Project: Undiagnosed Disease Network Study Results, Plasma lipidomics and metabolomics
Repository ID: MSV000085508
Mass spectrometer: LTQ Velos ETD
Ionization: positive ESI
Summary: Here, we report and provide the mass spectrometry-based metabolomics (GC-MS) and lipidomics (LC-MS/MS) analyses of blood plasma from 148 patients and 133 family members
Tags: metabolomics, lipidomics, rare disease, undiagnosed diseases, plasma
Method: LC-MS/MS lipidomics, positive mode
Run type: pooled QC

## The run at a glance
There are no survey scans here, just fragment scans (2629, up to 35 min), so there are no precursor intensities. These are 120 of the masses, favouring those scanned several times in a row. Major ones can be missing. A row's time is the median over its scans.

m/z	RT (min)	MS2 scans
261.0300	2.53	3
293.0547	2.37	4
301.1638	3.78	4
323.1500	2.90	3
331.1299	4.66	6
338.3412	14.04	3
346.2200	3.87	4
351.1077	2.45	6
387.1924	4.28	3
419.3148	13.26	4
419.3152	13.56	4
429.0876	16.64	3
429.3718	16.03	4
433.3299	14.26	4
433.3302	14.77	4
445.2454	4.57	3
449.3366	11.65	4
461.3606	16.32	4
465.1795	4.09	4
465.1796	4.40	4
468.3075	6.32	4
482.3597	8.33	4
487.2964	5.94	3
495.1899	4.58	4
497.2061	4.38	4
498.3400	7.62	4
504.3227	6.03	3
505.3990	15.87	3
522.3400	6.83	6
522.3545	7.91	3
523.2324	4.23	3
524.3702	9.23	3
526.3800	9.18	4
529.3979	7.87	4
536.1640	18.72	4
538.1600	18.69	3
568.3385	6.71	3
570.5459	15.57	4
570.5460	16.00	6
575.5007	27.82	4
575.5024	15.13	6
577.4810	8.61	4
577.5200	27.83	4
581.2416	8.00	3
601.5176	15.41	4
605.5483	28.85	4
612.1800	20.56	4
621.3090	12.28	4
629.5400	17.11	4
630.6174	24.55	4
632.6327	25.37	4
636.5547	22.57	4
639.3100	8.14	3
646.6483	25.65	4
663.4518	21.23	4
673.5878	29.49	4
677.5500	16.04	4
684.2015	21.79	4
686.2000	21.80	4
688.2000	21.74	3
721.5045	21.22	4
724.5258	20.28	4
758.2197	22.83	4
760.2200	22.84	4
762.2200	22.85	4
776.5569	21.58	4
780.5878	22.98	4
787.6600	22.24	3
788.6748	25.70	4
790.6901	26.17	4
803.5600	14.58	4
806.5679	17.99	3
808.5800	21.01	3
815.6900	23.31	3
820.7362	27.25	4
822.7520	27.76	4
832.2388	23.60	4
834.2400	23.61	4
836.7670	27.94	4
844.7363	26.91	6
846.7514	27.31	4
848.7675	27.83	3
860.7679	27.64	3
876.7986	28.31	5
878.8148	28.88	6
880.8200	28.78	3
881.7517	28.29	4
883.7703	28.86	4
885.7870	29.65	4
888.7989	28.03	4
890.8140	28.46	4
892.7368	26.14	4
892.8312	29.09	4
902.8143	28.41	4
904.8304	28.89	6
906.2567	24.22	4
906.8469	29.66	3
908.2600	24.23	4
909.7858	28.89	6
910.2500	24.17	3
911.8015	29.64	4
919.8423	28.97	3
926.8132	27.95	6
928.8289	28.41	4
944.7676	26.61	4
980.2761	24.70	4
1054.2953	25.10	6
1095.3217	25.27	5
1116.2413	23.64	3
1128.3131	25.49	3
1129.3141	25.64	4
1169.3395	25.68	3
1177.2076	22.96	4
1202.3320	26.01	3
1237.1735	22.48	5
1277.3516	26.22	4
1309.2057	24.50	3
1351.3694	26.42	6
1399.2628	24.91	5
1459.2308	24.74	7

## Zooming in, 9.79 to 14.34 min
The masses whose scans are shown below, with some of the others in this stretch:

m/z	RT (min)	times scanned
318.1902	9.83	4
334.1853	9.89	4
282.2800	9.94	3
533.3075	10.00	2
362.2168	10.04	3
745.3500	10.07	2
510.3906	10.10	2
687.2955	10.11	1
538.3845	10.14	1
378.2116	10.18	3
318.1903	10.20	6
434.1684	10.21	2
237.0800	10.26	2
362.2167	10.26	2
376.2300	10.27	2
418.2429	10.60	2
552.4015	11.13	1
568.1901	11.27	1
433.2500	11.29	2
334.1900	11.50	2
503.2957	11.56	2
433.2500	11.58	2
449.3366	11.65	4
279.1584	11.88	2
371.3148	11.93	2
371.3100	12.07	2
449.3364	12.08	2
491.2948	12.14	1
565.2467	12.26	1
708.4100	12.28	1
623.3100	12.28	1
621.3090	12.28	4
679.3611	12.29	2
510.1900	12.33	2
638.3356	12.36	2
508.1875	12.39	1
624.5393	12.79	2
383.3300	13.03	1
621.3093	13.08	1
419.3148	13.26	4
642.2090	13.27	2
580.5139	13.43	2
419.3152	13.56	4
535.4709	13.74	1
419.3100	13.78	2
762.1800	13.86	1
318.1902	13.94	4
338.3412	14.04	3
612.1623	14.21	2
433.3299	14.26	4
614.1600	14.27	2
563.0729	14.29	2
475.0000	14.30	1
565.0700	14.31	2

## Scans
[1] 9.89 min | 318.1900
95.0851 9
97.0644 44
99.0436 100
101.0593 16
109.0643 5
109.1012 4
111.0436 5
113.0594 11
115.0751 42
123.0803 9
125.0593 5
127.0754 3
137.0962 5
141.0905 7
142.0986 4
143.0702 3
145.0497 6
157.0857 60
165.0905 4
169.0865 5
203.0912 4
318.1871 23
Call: Ion formula C15H28NO6+; adduct and structure open. (p = 0.99).
Annotated peaks:
m/z 95.0851 C7H11+
m/z 97.0644 C6H9O+
m/z 99.0436 C5H7O2+
m/z 101.0593 C5H9O2+
m/z 109.0643 C7H9O+
m/z 111.0436 C6H7O2+
m/z 113.0594 C6H9O2+
m/z 115.0751 C6H11O2+
m/z 123.0803 C8H11O+
m/z 125.0593 C7H9O2+
m/z 137.0962 C9H13O+
m/z 141.0905 C8H13O2+
m/z 145.0497 C6H9O4+
m/z 157.0857 C8H13O3+
m/z 165.0905 C10H13O2+
m/z 169.0865 C9H13O3+
m/z 318.1871 C15H28NO6+ (precursor)

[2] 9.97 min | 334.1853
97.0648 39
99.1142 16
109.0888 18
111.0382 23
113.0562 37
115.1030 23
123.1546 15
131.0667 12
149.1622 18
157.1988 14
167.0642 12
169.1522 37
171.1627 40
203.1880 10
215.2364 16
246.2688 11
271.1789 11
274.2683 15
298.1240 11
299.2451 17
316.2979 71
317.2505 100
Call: Best ion formula, uncertain: C15H28NO7+. The call may need more than this one scan.

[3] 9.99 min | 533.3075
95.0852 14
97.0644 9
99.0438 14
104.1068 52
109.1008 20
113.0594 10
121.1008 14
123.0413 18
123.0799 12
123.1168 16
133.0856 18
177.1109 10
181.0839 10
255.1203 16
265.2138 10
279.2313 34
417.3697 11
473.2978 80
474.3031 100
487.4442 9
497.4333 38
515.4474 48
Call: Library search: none. No confident formula. Small ions: 123.1168 C9H15+, 121.1008 C9H13+, 109.1008 C8H13+, 104.1068 C5H14NO+, 95.0852 C7H11+.

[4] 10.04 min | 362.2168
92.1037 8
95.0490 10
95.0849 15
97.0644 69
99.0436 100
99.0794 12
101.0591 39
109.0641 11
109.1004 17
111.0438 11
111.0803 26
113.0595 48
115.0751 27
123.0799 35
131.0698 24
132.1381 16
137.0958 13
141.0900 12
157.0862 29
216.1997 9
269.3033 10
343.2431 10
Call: C17H32NO7+; most likely C17H28O7 as [M+NH4]+. No structure assigned. (p = 0.80).
Annotated peaks:
m/z 95.0490 C6H7O+
m/z 95.0849 C7H11+
m/z 97.0644 C6H9O+
m/z 99.0436 C5H7O2+
m/z 99.0794 C6H11O+
m/z 101.0591 C5H9O2+
m/z 109.0641 C7H9O+
m/z 109.1004 C8H13+
m/z 111.0438 C6H7O2+
m/z 111.0803 C7H11O+
m/z 113.0595 C6H9O2+
m/z 115.0751 C6H11O2+
m/z 123.0799 C8H11O+
m/z 131.0698 C6H11O3+
m/z 137.0958 C9H13O+
m/z 141.0900 C8H13O2+
m/z 157.0862 C8H13O3+

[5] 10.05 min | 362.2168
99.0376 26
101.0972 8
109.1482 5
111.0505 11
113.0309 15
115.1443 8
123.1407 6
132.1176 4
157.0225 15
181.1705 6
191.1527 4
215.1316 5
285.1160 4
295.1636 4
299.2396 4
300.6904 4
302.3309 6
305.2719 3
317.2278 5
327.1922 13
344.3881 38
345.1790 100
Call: Ion formula C17H32NO7+; adduct and structure open. This scan alone may not settle the call.

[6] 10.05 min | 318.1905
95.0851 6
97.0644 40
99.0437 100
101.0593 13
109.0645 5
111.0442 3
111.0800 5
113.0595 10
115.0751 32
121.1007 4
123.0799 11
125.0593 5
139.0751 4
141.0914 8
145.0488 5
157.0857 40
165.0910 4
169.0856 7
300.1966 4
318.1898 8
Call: C15H28NO6+; most likely C15H24O6 as [M+NH4]+. No structure assigned. (p = 0.87).
Annotated peaks:
m/z 95.0851 C7H11+
m/z 97.0644 C6H9O+
m/z 99.0437 C5H7O2+
m/z 101.0593 C5H9O2+
m/z 109.0645 C7H9O+
m/z 111.0800 C7H11O+
m/z 113.0595 C6H9O2+
m/z 115.0751 C6H11O2+
m/z 123.0799 C8H11O+
m/z 125.0593 C7H9O2+
m/z 141.0914 C8H13O2+
m/z 145.0488 C6H9O4+
m/z 157.0857 C8H13O3+
m/z 165.0910 C10H13O2+
m/z 169.0856 C9H13O3+
m/z 318.1898 C15H28NO6+ (precursor)
Possible structures for C15H24O6 [M+NH4]+ (probability):
CC=COC1C(C2COC(C)(C)O2)OC2OC(C)(C)OC21 (11%)
other (89%)

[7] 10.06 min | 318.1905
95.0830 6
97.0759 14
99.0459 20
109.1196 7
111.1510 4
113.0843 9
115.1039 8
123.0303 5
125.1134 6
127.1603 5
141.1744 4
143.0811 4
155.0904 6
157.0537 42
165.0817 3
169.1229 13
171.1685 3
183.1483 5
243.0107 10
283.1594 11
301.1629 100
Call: C15H28NO6+; most likely C15H24O6 as [M+NH4]+. No structure assigned. This scan alone may not settle the call. (p = 0.87).
Annotated peaks:
m/z 169.1229 C10H17O2+
m/z 301.1629 C15H25O6+

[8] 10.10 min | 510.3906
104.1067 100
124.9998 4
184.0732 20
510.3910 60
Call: Likely the lipid LPC O-18:0 (C26H56NO6P, [M+H]+). (p = 0.75).
Annotated peaks:
m/z 104.1067 C5H14NO+
m/z 184.0732 C5H15NO4P+
m/z 510.3910 C26H57NO6P+ (precursor)

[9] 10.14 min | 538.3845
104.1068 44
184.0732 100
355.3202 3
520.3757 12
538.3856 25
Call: Fragments are those of a lysophosphatidylcholine. Mass fits LPC 19:0, C27H56NO7P, as [M+H]+.
Annotated peaks:
m/z 104.1068 C5H14NO+
m/z 184.0732 C5H15NO4P+
m/z 520.3757 C27H55NO6P+
m/z 538.3856 C27H57NO7P+ (precursor)

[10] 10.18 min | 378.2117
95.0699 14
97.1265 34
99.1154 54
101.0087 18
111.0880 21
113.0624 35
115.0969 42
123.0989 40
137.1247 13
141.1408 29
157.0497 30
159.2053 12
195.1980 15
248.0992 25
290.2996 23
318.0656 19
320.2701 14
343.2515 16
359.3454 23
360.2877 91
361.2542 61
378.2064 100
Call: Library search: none. No confident formula. Small ions: 115.0969 C4H11N4+.

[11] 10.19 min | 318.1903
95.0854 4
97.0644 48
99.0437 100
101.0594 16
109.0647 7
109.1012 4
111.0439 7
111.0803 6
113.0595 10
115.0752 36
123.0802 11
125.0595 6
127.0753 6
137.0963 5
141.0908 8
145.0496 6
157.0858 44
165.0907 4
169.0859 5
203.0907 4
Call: C15H28NO6+; most likely C15H24O6 as [M+NH4]+. No structure assigned. (p = 0.88).
Annotated peaks:
m/z 95.0854 C7H11+
m/z 97.0644 C6H9O+
m/z 99.0437 C5H7O2+
m/z 101.0594 C5H9O2+
m/z 109.0647 C7H9O+
m/z 109.1012 C8H13+
m/z 111.0439 C6H7O2+
m/z 111.0803 C7H11O+
m/z 113.0595 C6H9O2+
m/z 115.0752 C6H11O2+
m/z 123.0802 C8H11O+
m/z 125.0595 C7H9O2+
m/z 127.0753 C7H11O2+
m/z 137.0963 C9H13O+
m/z 141.0908 C8H13O2+
m/z 145.0496 C6H9O4+
m/z 157.0858 C8H13O3+
m/z 169.0859 C9H13O3+
m/z 203.0907 C9H15O5+
Possible structures for C15H24O6 [M+NH4]+ (probability):
CC=COC1C(C2COC(C)(C)O2)OC2OC(C)(C)OC21 (11%)
other (89%)

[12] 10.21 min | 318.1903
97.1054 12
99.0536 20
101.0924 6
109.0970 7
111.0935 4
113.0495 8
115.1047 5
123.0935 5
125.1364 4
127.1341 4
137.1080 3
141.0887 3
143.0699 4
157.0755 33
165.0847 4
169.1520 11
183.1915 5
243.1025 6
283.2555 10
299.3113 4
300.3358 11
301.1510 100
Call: Ion formula C15H28NO6+; adduct and structure open. This scan alone may not settle the call.

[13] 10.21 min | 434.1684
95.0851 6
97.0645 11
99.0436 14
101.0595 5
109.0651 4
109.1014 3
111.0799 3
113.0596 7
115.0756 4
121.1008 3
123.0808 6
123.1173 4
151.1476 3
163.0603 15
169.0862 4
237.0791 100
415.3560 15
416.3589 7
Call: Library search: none. No confident formula. Small ions: 123.0808 C8H11O+, 113.0596 C6H9O2+, 95.0851 C7H11+.

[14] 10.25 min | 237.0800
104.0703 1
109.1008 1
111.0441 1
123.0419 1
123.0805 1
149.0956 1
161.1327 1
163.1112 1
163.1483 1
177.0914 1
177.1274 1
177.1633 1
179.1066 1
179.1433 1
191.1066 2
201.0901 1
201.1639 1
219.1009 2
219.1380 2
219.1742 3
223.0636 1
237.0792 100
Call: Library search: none. No confident formula. Small ions: 123.0805 C8H11O+, 109.1008 C8H13+.

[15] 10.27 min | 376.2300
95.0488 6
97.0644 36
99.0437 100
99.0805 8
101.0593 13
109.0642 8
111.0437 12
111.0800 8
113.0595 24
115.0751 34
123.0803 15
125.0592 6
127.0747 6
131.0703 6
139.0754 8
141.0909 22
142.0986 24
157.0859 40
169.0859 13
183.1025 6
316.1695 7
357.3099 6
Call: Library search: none. Ranked ion formulas (unconfirmed): C18H34NO7+ 0.69; C16H35NNaO7+ 0.14. The first would be C18H33NO7 as [M+H]+. If C18H34NO7+: assigned ions: 169.0859 C9H13O3+, 157.0859 C8H13O3+, 141.0909 C8H13O2+, 139.0754 C8H11O2+, 131.0703 C6H11O3+, 127.0747 C7H11O2+, 125.0592 C7H9O2+, 123.0803 C8H11O+, 115.0751 C6H11O2+, 113.0595 C6H9O2+, 111.0800 C7H11O+, 111.0437 C6H7O2+, 109.0642 C7H9O+, 101.0593 C5H9O2+, 99.0805 C6H11O+, 99.0437 C5H7O2+, 97.0644 C6H9O+, 95.0488 C6H7O+.

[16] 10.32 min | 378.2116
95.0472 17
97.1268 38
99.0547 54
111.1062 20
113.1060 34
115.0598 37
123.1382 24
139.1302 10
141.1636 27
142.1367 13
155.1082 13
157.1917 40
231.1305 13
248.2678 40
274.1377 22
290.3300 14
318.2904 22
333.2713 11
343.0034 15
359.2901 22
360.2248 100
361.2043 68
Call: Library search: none. No confident formula. Small ions: 141.1636 C10H21+, 99.0547 C4H7N2O+.

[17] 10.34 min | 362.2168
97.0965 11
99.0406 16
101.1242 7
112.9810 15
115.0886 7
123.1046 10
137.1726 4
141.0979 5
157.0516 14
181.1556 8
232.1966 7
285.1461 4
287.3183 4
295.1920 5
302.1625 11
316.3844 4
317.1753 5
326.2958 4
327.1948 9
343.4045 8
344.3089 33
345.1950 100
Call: Ion formula C17H32NO7+; adduct and structure open. This scan alone may not settle the call.

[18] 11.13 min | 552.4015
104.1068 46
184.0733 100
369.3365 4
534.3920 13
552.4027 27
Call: Level 3: LPC 20:0 | C28H58NO7P | [M+H]+. The spectrum gives chain length, not branching or attachment site.
Annotated peaks:
m/z 104.1068 C5H14NO+
m/z 184.0733 C5H15NO4P+
m/z 534.3920 C28H57NO6P+
m/z 552.4027 C28H59NO7P+ (precursor)

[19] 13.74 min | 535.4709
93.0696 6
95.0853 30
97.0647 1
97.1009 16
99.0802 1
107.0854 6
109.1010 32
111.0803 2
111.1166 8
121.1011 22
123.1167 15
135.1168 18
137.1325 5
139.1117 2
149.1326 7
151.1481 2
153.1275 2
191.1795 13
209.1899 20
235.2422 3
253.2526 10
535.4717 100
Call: Ion formula C34H63O4+; adduct and structure open. (p = 0.95). Likely class: Glycerolipids.
Annotated peaks:
m/z 93.0696 C7H9+
m/z 95.0853 C7H11+
m/z 97.0647 C6H9O+
m/z 97.1009 C7H13+
m/z 99.0802 C6H11O+
m/z 107.0854 C8H11+
m/z 109.1010 C8H13+
m/z 111.0803 C7H11O+
m/z 111.1166 C8H15+
m/z 121.1011 C9H13+
m/z 123.1167 C9H15+
m/z 135.1168 C10H15+
m/z 137.1325 C10H17+
m/z 139.1117 C9H15O+
m/z 149.1326 C11H17+
m/z 151.1481 C11H19+
m/z 153.1275 C10H17O+
m/z 191.1795 C14H23+
m/z 209.1899 C14H25O+
m/z 235.2422 C17H31+
m/z 253.2526 C17H33O+
m/z 535.4717 C34H63O4+ (precursor)

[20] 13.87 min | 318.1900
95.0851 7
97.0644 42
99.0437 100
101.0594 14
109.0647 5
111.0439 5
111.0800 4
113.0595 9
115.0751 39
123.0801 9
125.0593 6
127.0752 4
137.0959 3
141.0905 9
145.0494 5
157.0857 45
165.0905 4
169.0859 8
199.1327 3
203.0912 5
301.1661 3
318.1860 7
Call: Ion formula C15H28NO6+; adduct and structure open. (p = 0.98).
Annotated peaks:
m/z 95.0851 C7H11+
m/z 97.0644 C6H9O+
m/z 99.0437 C5H7O2+
m/z 101.0594 C5H9O2+
m/z 109.0647 C7H9O+
m/z 111.0439 C6H7O2+
m/z 111.0800 C7H11O+
m/z 113.0595 C6H9O2+
m/z 115.0751 C6H11O2+
m/z 123.0801 C8H11O+
m/z 125.0593 C7H9O2+
m/z 141.0905 C8H13O2+
m/z 145.0494 C6H9O4+
m/z 157.0857 C8H13O3+
m/z 165.0905 C10H13O2+
m/z 169.0859 C9H13O3+
m/z 203.0912 C9H15O5+

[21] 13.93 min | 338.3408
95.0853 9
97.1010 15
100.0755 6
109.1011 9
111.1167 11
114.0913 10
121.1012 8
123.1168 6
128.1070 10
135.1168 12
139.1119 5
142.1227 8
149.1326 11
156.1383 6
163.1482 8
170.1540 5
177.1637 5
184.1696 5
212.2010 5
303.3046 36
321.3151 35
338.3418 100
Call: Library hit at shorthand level: FA 22:1 amide | C22H43NO | [M+H]+.
Annotated peaks:
m/z 97.1010 C7H13+
m/z 109.1011 C8H13+
m/z 111.1167 C8H15+
m/z 114.0913 C6H12NO+
m/z 121.1012 C9H13+
m/z 123.1168 C9H15+
m/z 128.1070 C7H14NO+
m/z 135.1168 C10H15+
m/z 139.1119 C9H15O+
m/z 142.1227 C8H16NO+
m/z 149.1326 C11H17+
m/z 156.1383 C9H18NO+
m/z 163.1482 C12H19+
m/z 170.1540 C10H20NO+
m/z 177.1637 C13H21+
m/z 184.1696 C11H22NO+
m/z 212.2010 C13H26NO+
m/z 303.3046 C22H39+
m/z 321.3151 C22H41O+
m/z 338.3418 C22H44NO+ (precursor)

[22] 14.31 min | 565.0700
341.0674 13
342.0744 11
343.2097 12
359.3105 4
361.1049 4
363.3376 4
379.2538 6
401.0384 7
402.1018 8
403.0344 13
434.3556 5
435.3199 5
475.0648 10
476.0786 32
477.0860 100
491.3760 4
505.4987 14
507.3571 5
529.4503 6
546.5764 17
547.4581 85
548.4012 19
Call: Reads as siloxane background ion. This scan alone may not settle the call. (p = 0.93)

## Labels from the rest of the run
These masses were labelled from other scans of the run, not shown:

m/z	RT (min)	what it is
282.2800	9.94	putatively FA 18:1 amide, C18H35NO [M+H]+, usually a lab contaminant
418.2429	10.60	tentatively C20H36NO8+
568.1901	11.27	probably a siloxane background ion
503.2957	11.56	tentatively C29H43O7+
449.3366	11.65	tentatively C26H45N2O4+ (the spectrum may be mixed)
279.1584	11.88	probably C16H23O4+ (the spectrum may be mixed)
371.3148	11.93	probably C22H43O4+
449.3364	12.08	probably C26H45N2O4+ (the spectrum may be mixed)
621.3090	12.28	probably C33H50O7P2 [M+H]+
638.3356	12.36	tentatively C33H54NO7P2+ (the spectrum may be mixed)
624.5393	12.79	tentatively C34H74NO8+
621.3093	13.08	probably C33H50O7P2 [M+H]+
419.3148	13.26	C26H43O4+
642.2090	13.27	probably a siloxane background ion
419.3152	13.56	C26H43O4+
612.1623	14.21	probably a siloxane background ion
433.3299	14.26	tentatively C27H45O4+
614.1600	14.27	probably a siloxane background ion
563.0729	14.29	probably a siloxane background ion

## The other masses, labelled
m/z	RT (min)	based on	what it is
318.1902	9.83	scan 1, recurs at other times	C15H28NO6+ (perhaps background, or a peak's tail)
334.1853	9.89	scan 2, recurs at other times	tentatively C15H28NO7+ (perhaps background, or a peak's tail)
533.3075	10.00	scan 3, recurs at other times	unlabelled (perhaps background, or a peak's tail)
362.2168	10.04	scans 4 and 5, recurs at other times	probably C17H28O7 [M+NH4]+ (perhaps background, or a peak's tail)
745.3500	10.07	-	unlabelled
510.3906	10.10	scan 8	likely LPC O-18:0, C26H56NO6P [M+H]+
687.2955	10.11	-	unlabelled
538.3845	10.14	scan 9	LPC 19:0, C27H56NO7P [M+H]+
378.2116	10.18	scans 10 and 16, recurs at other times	unlabelled (perhaps background, or a peak's tail)
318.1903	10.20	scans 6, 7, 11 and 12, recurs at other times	probably C15H24O6 [M+NH4]+ (perhaps background, or a peak's tail)
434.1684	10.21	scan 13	unlabelled
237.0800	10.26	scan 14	unlabelled
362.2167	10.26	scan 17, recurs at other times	probably C17H32NO7+ (perhaps background, or a peak's tail)
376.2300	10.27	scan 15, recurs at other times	unlabelled (perhaps background, or a peak's tail)
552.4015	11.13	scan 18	LPC 20:0, C28H58NO7P [M+H]+
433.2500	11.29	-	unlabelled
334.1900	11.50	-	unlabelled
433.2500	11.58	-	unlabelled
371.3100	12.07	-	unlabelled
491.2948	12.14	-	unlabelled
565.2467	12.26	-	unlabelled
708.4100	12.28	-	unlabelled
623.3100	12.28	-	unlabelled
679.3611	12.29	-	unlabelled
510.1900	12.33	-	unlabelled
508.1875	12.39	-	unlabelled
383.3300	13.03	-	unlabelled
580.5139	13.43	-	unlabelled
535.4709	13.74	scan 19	C34H63O4+
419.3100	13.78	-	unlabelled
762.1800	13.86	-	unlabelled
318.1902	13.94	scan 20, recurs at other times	C15H28NO6+ (perhaps background, or a peak's tail)
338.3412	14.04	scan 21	putatively FA 22:1 amide, C22H43NO [M+H]+, usually a lab contaminant
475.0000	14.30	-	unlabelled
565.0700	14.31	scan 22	probably a siloxane background ion